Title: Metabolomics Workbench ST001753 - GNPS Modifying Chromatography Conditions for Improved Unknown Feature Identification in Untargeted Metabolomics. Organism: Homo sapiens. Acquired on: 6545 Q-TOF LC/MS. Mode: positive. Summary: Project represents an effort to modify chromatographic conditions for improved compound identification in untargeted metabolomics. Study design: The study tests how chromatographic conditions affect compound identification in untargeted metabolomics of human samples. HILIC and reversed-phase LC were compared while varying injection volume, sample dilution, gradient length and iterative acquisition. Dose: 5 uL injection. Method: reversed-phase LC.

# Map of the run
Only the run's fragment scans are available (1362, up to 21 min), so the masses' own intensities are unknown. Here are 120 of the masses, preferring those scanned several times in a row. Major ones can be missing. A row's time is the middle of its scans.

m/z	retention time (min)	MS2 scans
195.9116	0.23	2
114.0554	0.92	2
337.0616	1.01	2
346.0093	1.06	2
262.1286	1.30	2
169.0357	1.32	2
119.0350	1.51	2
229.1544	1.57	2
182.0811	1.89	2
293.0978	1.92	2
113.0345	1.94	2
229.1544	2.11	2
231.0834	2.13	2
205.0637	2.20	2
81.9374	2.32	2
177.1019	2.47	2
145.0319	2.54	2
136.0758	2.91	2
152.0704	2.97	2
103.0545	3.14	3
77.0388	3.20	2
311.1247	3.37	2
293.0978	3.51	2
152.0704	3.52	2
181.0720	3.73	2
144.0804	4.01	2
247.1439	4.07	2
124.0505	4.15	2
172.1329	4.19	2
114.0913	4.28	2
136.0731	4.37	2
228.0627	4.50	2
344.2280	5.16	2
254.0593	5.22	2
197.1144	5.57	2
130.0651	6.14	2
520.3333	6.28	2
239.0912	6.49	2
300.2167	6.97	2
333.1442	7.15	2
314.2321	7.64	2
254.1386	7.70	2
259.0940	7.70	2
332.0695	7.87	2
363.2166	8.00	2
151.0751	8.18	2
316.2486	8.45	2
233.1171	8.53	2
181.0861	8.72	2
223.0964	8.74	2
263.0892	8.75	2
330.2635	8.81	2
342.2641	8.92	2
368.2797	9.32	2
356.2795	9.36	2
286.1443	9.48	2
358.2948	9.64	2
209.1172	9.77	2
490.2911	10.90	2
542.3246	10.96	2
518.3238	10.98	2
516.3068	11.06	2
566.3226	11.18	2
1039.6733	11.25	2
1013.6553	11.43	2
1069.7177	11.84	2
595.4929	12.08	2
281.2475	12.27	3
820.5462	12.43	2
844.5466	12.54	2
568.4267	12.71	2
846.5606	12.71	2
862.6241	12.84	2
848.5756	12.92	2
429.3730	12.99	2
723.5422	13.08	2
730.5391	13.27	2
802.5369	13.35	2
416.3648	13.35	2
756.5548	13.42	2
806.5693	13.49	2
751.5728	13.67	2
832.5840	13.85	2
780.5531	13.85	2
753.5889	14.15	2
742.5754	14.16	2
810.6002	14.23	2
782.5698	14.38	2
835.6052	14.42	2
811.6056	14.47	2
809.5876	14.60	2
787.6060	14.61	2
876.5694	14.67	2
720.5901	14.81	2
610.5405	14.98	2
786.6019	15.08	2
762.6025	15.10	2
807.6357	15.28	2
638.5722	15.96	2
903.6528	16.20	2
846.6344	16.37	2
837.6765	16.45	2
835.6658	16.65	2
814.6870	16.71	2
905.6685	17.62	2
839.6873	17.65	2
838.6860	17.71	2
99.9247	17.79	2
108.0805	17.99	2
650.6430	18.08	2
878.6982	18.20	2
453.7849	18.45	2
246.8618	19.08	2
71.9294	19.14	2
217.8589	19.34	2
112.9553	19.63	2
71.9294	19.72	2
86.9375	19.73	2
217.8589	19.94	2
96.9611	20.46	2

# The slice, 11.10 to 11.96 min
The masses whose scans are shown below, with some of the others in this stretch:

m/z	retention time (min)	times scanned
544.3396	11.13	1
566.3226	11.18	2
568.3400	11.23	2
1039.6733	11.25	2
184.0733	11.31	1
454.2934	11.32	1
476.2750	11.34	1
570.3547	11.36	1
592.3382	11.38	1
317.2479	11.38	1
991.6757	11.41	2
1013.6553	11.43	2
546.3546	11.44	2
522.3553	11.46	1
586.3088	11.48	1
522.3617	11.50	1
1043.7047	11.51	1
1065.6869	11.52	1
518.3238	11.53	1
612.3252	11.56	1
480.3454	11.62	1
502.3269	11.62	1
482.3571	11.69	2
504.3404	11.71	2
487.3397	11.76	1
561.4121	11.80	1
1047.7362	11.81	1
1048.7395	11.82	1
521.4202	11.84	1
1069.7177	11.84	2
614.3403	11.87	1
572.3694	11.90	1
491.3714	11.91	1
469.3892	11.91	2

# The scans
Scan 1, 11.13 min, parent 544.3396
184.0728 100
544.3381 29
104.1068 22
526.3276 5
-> [M+H]+ of LPC 20:4, C28H50NO7P (rule-based lipid annotation).
Peak assignments: m/z 544.3381 precursor | m/z 526.3276 C28H49NO6P+ | m/z 184.0728 C5H15NO4P+ | m/z 104.1068 C5H14NO+

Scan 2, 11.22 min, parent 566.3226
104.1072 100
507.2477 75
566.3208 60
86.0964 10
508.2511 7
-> Appears at about the same time as scan 1, and together they fit one molecule, C28H50NO7P, as [M+H]+ there and [M+Na]+ here. Probably LPC 20:4, C28H50NO7P, as [M+Na]+. (p = 0.88).
Peak assignments: m/z 566.3208 precursor | m/z 507.2477 C25H41NaO7P+ | m/z 104.1072 C5H14NO+ | m/z 86.0964 C5H12N+

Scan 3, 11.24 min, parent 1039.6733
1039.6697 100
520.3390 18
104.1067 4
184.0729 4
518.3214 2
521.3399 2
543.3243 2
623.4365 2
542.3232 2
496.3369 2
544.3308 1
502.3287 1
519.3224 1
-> Best ion formula, uncertain: C52H101N2O14P2+.

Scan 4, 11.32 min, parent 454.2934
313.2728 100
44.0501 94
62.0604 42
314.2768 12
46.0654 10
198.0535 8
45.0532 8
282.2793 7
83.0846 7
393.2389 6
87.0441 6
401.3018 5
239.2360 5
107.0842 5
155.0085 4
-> Level 3: LPE 16:0 | C21H44NO7P | [M+H]+.
Peak assignments: m/z 393.2389 C19H38O6P+ | m/z 313.2728 C19H37O3+ | m/z 282.2793 C18H36NO+ | m/z 239.2360 C16H31O+ | m/z 87.0441 C4H7O2+ | m/z 83.0846 C6H11+ | m/z 62.0604 C2H8NO+ | m/z 46.0654 C2H8N+ | m/z 44.0501 C2H6N+

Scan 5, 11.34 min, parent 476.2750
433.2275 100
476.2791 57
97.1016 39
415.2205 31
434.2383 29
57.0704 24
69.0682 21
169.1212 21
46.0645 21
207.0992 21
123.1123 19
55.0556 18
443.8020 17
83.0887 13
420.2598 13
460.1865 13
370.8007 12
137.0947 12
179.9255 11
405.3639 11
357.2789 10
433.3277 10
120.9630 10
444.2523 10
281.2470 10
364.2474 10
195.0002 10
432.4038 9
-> Elutes with scan 4, and together they fit one molecule, C21H44NO7P, as [M+H]+ there and [M+Na]+ here. Without that clue: Small ions: 97.1016 C7H13+, 57.0704 C4H9+, 46.0645 C2H8N+.

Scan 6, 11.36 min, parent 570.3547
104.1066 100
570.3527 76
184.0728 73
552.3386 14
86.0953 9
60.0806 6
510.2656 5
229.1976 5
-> [M+H]+ of LPC 22:5, C30H52NO7P (rule-based lipid annotation).
Peak assignments: m/z 570.3527 precursor | m/z 184.0728 C5H15NO4P+ | m/z 104.1066 C5H14NO+ | m/z 86.0953 C5H12N+ | m/z 60.0806 C3H10N+

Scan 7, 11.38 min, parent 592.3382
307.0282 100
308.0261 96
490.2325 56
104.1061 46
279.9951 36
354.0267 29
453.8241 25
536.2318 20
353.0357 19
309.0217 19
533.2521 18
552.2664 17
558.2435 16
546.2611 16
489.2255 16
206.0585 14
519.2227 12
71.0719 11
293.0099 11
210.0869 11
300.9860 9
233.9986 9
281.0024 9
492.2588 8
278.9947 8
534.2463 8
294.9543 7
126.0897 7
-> Appears at about the same time as scan 6, and the two masses fit one molecule, C30H52NO7P, as [M+H]+ there and [M+Na]+ here. So this ion is probably C30H52NNaO7P+.

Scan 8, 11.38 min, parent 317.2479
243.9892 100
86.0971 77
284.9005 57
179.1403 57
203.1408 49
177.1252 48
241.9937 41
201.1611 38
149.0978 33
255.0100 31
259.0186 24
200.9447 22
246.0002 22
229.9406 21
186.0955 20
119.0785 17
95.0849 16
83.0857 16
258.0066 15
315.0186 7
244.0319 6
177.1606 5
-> Small ions: 95.0849 C7H11+, 83.0857 C6H11+.

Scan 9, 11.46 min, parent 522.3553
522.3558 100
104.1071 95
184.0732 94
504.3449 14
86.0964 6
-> Fragments are those of a lysophosphatidylcholine. Mass fits LPC 18:1, C26H52NO7P, as [M+H]+.
Peak assignments: m/z 522.3558 precursor | m/z 504.3449 C26H51NO6P+ | m/z 184.0732 C5H15NO4P+ | m/z 104.1071 C5H14NO+ | m/z 86.0964 C5H12N+

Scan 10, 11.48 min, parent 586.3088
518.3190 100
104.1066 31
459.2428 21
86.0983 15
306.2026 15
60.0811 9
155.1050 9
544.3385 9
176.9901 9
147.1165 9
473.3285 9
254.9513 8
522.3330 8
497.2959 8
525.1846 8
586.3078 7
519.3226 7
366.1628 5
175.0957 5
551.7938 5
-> Small ions: 147.1165 C11H15+, 104.1066 C5H14NO+, 60.0811 C3H10N+. Commonly read as 104.1066 (choline), though other structures fit.

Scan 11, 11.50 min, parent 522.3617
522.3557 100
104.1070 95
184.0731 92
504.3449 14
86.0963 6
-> Small ions: 104.1070 C5H14NO+, 86.0963 C5H12N+. Commonly read as 104.1070 (choline), though other structures fit.

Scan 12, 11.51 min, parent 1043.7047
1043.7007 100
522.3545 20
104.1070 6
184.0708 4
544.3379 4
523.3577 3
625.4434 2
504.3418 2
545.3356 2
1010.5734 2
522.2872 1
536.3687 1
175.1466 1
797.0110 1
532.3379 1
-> Elutes with scan 9, and the two masses fit one molecule, C26H52NO7P, as [M+H]+ there and [2M+H]+ here. That would make the ion C52H105N2O14P2+.

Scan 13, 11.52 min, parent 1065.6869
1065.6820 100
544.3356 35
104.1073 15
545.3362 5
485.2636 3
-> Comes out with scan 9, and the two masses fit one molecule, C26H52NO7P, as [M+H]+ there and [2M+Na]+ here. So this ion is probably C52H104N2NaO14P2+.

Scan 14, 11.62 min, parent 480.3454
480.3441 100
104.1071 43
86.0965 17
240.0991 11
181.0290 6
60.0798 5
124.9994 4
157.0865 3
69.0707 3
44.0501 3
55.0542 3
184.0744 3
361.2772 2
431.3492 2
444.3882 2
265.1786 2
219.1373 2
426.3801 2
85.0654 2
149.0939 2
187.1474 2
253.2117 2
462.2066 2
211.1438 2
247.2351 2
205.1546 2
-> C24H50NO6P, [M+H]+: LPC O-16:1 or an isomer (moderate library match). The chain is known only by its carbons and double bonds.
Peak assignments: m/z 480.3441 precursor | m/z 240.0991 C8H19NO5P+ | m/z 124.9994 C2H6O4P+ | m/z 104.1071 C5H14NO+ | m/z 86.0965 C5H12N+ | m/z 69.0707 C5H9+ | m/z 60.0798 C3H10N+

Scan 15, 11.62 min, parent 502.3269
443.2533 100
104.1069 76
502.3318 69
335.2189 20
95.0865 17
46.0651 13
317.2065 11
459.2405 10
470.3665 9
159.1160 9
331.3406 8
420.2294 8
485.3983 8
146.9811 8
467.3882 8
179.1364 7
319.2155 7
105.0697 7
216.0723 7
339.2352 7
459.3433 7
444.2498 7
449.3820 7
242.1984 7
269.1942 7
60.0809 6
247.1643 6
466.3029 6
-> Elutes with scan 14, and the two masses fit one molecule, C24H50NO6P, as [M+H]+ there and [M+Na]+ here. From this scan alone: Precursor loses C3H9N to 443.2533. Small ions: 159.1160 C12H15+, 105.0697 C8H9+, 104.1069 C5H14NO+, 60.0809 C3H10N+, 46.0651 C2H8N+. Commonly read as 104.1069 (choline), though other structures fit. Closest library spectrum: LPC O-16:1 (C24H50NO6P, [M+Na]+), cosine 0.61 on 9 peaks; too weak to name it.

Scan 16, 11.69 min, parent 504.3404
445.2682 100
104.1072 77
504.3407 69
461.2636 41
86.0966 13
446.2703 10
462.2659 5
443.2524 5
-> A weak lead: LPC O-16:0, C24H52NO6P, [M+Na]+. (p = 0.60).
Peak assignments: m/z 504.3407 precursor | m/z 445.2682 C21H43NaO6P+ | m/z 104.1072 C5H14NO+ | m/z 86.0966 C5H12N+

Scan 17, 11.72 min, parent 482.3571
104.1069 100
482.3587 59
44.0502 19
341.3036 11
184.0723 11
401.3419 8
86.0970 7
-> Elutes with scan 16, and together they fit one molecule, C24H52NO6P, as [M+Na]+ there and [M+H]+ here. Probably LPC O-16:0, C24H52NO6P, as [M+H]+. (p = 0.77).
Peak assignments: m/z 482.3587 precursor | m/z 341.3036 C21H41O3+ | m/z 184.0723 C5H15NO4P+ | m/z 104.1069 C5H14NO+ | m/z 86.0970 C5H12N+ | m/z 44.0502 C2H6N+

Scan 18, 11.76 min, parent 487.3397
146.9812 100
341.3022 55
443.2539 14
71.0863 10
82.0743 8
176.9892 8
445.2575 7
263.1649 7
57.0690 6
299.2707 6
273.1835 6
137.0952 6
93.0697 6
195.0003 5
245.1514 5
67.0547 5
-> Small ions: 93.0697 C7H9+, 57.0690 C4H9+.

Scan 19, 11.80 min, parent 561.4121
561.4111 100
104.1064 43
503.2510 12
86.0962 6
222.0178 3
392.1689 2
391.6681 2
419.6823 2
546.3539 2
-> Small ions: 104.1064 C5H14NO+, 86.0962 C5H12N+. Commonly read as 104.1064 (choline), though other structures fit.

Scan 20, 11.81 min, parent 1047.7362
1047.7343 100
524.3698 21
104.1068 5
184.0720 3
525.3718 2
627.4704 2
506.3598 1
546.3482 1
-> Ion formula C52H109N2O14P2+; adduct and structure open.

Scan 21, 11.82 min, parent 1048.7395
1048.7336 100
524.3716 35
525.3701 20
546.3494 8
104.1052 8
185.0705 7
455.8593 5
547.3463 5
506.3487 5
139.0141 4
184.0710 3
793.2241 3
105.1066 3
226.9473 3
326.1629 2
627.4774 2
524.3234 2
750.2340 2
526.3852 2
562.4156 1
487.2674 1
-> Ion formula C52H109N2O14P2+; adduct and structure open. The selected precursor is its M+1 isotope peak.

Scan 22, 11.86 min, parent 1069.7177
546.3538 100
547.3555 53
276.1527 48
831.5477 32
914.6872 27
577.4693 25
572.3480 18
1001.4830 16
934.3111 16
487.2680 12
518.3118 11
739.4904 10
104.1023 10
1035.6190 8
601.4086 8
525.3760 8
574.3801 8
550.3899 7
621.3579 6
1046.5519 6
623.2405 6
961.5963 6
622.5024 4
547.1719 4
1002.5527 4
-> Best ion formula, uncertain: C52H108N2NaO14P2+. This ion alone may not settle the call.

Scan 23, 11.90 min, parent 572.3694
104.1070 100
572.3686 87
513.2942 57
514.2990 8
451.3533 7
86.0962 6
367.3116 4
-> Likely formula C28H56NO7P ([M+Na]+, ion C28H56NNaO7P+). (p = 0.96).
Peak assignments: m/z 572.3686 precursor | m/z 513.2942 C25H47NaO7P+ | m/z 451.3533 C24H52O5P+ | m/z 104.1070 C5H14NO+ | m/z 86.0962 C5H12N+

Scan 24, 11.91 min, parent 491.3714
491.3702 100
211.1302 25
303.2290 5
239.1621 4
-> Best ion formula, uncertain: C28H52NaO5+. This ion alone may not settle the call. (p = 0.69).
Peak assignments: m/z 491.3702 precursor | m/z 303.2290 C18H32NaO2+ | m/z 239.1621 C12H24NaO3+ | m/z 211.1302 C10H20NaO3+

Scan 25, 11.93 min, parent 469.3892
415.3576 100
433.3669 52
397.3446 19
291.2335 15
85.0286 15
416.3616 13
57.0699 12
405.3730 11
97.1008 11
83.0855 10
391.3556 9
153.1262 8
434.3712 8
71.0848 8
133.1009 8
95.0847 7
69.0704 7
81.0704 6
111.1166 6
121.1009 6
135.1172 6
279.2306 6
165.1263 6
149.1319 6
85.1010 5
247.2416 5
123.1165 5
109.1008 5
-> Best ion formula, uncertain: C28H53O5+. (p = 0.71).
Peak assignments: m/z 433.3669 C28H49O3+ | m/z 415.3576 C28H47O2+ | m/z 405.3730 C27H49O2+ | m/z 397.3446 C28H45O+ | m/z 391.3556 C26H47O2+ | m/z 279.2306 C18H31O2+ | m/z 247.2416 C18H31+ | m/z 165.1263 C11H17O+ | m/z 153.1262 C10H17O+ | m/z 149.1319 C11H17+ | m/z 135.1172 C10H15+ | m/z 133.1009 C10H13+ | m/z 123.1165 C9H15+ | m/z 121.1009 C9H13+ | m/z 111.1166 C8H15+ | m/z 109.1008 C8H13+ | m/z 97.1008 C7H13+ | m/z 95.0847 C7H11+ | m/z 85.1010 C6H13+ | m/z 85.0286 C4H5O2+ | m/z 83.0855 C6H11+ | m/z 81.0704 C6H9+ | m/z 71.0848 C5H11+ | m/z 69.0704 C5H9+ | m/z 57.0699 C4H9+

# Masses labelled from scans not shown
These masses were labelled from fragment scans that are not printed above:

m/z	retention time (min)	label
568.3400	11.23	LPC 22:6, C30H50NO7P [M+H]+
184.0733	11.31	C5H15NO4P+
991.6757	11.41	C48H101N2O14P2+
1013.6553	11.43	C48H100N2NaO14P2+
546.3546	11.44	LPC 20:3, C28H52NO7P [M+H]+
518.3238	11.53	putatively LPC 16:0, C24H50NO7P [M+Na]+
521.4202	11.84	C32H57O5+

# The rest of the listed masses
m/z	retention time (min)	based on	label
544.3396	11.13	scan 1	LPC 20:4, C28H50NO7P [M+H]+
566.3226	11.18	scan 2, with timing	probably [M+Na]+ of the molecule that gives 544.3396 (LPC 20:4)
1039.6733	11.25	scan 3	tentatively C52H101N2O14P2+
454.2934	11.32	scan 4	LPE 16:0, C21H44NO7P [M+H]+
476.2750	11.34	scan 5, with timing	probably [M+Na]+ of the molecule that gives 454.2934 (LPE 16:0)
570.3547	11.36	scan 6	LPC 22:5, C30H52NO7P [M+H]+
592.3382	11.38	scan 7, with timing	probably [M+Na]+ of the molecule that gives 570.3547 (LPC 22:5)
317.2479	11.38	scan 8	unknown
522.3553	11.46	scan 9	LPC 18:1, C26H52NO7P [M+H]+
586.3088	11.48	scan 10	unknown
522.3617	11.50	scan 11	unknown
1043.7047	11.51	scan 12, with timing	probably [2M+H]+ of the molecule that gives 522.3553 (LPC 18:1)
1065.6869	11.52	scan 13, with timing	probably [2M+Na]+ of the molecule that gives 522.3553 (LPC 18:1)
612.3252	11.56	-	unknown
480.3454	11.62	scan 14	tentatively LPC O-16:1 or an isomer, C24H50NO6P [M+H]+
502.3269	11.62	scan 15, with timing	probably [M+Na]+ of the molecule that gives 480.3454 (tentatively LPC O-16:1 or an isomer)
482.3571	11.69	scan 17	likely LPC O-16:0, C24H52NO6P [M+H]+
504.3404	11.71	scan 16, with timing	probably [M+Na]+ of the molecule that gives 482.3571 (likely LPC O-16:0)
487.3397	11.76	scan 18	unknown
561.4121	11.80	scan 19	unknown
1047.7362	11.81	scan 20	probably C52H109N2O14P2+
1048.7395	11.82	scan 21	perhaps an isotope peak of C52H109N2O14P2+
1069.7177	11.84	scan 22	tentatively C52H108N2NaO14P2+
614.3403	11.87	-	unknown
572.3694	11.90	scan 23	probably C28H56NO7P [M+Na]+
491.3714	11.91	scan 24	tentatively C28H52NaO5+
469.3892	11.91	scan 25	tentatively C28H53O5+

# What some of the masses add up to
- At 11.13 min, 2 masses probably come from one molecule, LPC 20:4 (C28H50NO7P): 544.3396 [M+H]+ and 566.3226 [M+Na]+.
- At 11.32 min, 2 masses probably come from one molecule, LPE 16:0 (C21H44NO7P): 454.2934 [M+H]+ and 476.2750 [M+Na]+.
- At 11.36 min, 2 masses probably come from one molecule, LPC 22:5 (C30H52NO7P): 570.3547 [M+H]+ and 592.3382 [M+Na]+.
- At 11.46 min, 3 masses probably come from one molecule, LPC 18:1 (C26H52NO7P): 522.3553 [M+H]+, 1043.7047 [2M+H]+ and 1065.6869 [2M+Na]+.
- At 11.62 min, 2 masses probably come from one molecule, tentatively LPC O-16:1 or an isomer (C24H50NO6P): 480.3454 [M+H]+ and 502.3269 [M+Na]+.
- At 11.69 min, 2 masses probably come from one molecule, likely LPC O-16:0 (C24H52NO6P): 482.3571 [M+H]+ and 504.3404 [M+Na]+.